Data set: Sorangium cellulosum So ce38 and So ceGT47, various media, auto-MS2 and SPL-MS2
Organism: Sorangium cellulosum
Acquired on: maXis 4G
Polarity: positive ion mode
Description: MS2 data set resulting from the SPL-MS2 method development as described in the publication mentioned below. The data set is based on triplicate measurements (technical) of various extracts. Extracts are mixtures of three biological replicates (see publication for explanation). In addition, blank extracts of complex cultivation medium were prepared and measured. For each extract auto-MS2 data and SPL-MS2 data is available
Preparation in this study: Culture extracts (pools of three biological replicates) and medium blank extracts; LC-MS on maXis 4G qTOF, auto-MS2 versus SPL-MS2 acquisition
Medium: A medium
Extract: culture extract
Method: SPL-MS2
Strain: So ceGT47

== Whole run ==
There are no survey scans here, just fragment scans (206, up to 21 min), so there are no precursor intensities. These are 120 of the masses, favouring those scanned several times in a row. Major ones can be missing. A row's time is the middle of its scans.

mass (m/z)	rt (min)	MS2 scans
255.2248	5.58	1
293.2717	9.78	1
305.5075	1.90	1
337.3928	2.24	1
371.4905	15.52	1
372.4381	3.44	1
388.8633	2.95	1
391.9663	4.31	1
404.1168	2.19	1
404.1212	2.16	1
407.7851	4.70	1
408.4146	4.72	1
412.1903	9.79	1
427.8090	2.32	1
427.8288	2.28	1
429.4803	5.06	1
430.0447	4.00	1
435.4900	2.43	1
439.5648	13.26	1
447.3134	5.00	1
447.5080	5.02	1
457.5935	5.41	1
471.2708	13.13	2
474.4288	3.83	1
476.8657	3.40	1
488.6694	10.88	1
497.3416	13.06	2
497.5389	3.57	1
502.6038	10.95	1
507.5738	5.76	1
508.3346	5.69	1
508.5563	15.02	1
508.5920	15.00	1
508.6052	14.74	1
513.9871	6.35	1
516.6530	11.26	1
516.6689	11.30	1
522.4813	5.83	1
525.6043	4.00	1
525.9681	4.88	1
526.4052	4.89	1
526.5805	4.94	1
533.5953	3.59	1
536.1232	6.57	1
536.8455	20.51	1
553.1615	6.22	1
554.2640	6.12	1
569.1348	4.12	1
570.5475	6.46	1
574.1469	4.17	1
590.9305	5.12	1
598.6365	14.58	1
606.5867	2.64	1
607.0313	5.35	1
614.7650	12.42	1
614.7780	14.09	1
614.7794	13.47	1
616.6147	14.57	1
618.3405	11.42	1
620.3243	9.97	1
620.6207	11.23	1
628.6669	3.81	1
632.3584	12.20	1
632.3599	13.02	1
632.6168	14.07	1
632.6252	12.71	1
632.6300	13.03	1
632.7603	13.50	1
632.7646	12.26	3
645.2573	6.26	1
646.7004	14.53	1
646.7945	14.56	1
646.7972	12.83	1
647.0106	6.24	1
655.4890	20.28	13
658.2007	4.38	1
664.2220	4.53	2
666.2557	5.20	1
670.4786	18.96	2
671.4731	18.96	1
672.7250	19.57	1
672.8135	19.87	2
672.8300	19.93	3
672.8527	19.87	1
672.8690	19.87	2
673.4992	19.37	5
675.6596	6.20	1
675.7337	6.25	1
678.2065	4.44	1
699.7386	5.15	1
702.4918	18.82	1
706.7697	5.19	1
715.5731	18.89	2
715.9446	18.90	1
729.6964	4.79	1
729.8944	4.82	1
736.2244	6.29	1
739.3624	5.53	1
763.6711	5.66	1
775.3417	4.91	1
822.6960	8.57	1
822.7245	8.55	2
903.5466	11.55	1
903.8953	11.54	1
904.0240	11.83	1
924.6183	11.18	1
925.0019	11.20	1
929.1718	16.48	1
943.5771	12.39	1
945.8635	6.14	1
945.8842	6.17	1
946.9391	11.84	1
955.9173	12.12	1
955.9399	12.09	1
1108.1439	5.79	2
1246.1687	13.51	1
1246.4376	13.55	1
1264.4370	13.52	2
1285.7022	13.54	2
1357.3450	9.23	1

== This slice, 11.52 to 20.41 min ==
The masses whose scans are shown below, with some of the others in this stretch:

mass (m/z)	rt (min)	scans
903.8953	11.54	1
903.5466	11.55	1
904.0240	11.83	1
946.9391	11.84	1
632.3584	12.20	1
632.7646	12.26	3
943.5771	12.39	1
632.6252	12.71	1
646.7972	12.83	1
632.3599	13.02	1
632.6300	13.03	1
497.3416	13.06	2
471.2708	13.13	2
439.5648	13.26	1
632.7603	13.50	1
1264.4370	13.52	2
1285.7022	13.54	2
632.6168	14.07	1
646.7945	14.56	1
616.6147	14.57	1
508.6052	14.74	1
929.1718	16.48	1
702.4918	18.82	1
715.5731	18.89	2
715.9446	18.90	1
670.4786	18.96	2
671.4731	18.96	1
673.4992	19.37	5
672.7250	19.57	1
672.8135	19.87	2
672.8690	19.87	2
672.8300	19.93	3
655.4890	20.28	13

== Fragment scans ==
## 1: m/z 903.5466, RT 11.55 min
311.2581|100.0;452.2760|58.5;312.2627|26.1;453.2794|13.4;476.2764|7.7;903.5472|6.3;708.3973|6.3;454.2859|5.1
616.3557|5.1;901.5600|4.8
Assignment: Best ion formula, uncertain: C42H85N2O14P2+. (p = 0.82). Class: Glycerophospholipids.
Assigned peaks: 903.5472: C42H85N2O14P2+ (precursor); 311.2581: C19H35O3+

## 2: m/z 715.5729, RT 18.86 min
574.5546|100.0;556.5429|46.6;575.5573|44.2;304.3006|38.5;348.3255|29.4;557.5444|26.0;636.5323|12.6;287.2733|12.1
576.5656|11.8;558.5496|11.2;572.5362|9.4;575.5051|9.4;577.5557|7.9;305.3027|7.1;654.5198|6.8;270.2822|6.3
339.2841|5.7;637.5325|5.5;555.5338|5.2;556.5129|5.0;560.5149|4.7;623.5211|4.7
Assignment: A weak lead: PE-Cer 38:2;O2, C40H79N2O6P, [M+H]+. (p = 0.51).
Assigned peaks: 654.5198: C38H73NO5P+ (C2H7NO lost); 636.5323: C35H75NO6P+ (C5H5N lost); 574.5546: C38H72NO2+; 560.5149: C33H71NO3P+; 556.5429: C38H70NO+; 348.3255: C23H42NO+; 304.3006: C21H38N+; 287.2733: C21H35+

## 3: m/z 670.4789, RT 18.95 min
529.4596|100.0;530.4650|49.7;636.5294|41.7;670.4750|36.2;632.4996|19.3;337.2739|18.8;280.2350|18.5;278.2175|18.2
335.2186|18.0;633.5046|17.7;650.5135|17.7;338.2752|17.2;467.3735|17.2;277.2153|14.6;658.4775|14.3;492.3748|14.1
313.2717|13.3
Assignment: A weak lead: LPE 32:4, C37H68NO7P, [M+H]+. (p = 0.59).
Assigned peaks: 670.4750: C37H69NO7P+ (precursor); 529.4596: C35H61O3+; 492.3748: C30H53O3P+•; 337.2739: C21H37O3+; 313.2717: C19H37O3+; 277.2153: C18H29O2+

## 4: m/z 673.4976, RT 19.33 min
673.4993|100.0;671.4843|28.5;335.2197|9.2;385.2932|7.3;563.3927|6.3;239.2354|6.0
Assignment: Candidate ion formulas, none certain: C41H69O7+ 0.19.

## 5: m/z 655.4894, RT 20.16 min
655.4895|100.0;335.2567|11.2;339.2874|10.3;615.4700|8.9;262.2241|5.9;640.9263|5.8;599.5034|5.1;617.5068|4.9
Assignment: Best ion formula, uncertain: C39H68NaO6+. (p = 0.65)

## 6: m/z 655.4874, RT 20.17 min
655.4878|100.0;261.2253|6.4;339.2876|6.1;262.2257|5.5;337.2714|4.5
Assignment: Best ion formula, uncertain: C39H68NaO6+. This scan alone may not settle the call. (p = 0.80)

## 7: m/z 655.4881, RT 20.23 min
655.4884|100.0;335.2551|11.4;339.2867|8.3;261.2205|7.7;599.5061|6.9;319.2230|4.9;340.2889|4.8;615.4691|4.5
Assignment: Best ion formula, uncertain: C39H68NaO6+.
Assigned peaks: 655.4884: C39H68NaO6+ (precursor); 335.2551: C19H36NaO3+; 319.2230: C18H32NaO3+

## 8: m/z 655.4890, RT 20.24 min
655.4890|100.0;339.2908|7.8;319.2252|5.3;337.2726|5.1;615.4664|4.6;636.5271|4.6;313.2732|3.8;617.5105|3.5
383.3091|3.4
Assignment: Best ion formula, uncertain: C39H68NaO6+.
Assigned peaks: 655.4890: C39H68NaO6+ (precursor); 339.2908: C21H39O3+; 313.2732: C19H37O3+

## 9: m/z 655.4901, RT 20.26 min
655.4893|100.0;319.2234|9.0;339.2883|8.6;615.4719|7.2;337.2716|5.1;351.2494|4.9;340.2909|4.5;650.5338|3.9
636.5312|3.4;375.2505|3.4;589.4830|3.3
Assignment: Best ion formula, uncertain: C39H68NaO6+.
Assigned peaks: 655.4893: C39H68NaO6+ (precursor); 351.2494: C19H36NaO4+; 319.2234: C18H32NaO3+

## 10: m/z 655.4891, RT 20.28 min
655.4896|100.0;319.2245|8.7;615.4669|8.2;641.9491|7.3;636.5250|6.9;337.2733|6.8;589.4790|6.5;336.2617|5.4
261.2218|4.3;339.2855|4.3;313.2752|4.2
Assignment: Best ion formula, uncertain: C39H68NaO6+.
Assigned peaks: 655.4896: C39H68NaO6+ (precursor); 339.2855: C19H40NaO3+; 313.2752: C19H37O3+; 261.2218: C18H29O+

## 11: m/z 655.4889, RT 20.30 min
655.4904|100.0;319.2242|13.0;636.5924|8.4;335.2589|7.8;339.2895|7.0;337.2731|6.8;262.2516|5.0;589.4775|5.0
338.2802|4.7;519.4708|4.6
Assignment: Best ion formula, uncertain: C39H68NaO6+.
Assigned peaks: 655.4904: C39H68NaO6+ (precursor); 589.4775: C35H66NaO5+ (C4H2O lost); 519.4708: C32H64NaO3+; 339.2895: C21H39O3+; 335.2589: C21H35O3+

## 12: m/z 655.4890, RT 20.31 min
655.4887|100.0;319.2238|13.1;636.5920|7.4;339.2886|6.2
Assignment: Best ion formula, uncertain: C39H68NaO6+.
Assigned peaks: 655.4887: C39H68NaO6+ (precursor); 319.2238: C18H32NaO3+

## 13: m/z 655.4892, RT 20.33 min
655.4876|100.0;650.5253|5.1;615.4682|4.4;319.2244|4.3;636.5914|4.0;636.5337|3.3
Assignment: Best ion formula, uncertain: C39H68NaO6+. This scan alone may not settle the call.

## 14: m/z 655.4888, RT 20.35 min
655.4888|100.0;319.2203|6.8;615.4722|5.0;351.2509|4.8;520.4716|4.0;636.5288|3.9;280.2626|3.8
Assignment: Best ion formula, uncertain: C39H68NaO6+. This scan alone may not settle the call.

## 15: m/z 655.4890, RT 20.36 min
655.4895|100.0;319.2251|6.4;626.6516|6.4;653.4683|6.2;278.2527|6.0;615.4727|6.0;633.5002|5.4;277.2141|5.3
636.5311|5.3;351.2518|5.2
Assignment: Best ion formula, uncertain: C39H68NaO6+. This scan alone may not settle the call.

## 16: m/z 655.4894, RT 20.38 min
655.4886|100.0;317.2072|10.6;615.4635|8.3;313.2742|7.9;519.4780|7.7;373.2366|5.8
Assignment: Best ion formula, uncertain: C39H68NaO6+.
Assigned peaks: 655.4886: C39H68NaO6+ (precursor); 317.2072: C18H30NaO3+; 313.2742: C19H37O3+

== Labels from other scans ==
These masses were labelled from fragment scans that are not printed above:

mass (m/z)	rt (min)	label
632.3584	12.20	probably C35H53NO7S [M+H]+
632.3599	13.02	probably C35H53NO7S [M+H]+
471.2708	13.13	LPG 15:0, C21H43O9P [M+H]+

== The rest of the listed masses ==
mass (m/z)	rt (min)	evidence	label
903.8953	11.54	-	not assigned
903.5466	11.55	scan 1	tentatively C42H85N2O14P2+
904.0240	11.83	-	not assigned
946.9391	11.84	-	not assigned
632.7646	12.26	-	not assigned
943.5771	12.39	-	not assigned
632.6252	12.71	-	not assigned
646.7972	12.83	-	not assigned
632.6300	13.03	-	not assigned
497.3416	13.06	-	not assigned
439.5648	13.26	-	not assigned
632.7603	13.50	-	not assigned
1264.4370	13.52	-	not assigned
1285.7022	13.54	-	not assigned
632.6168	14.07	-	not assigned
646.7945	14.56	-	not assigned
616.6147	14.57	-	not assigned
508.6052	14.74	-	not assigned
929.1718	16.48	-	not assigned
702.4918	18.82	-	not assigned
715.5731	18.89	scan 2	tentatively PE-Cer 38:2;O2, C40H79N2O6P [M+H]+
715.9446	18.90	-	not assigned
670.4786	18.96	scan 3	tentatively LPE 32:4, C37H68NO7P [M+H]+
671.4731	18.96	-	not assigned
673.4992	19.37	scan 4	not assigned
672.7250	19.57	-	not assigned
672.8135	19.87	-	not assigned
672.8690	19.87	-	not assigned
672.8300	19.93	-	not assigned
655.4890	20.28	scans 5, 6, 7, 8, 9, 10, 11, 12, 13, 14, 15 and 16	tentatively C39H68NaO6+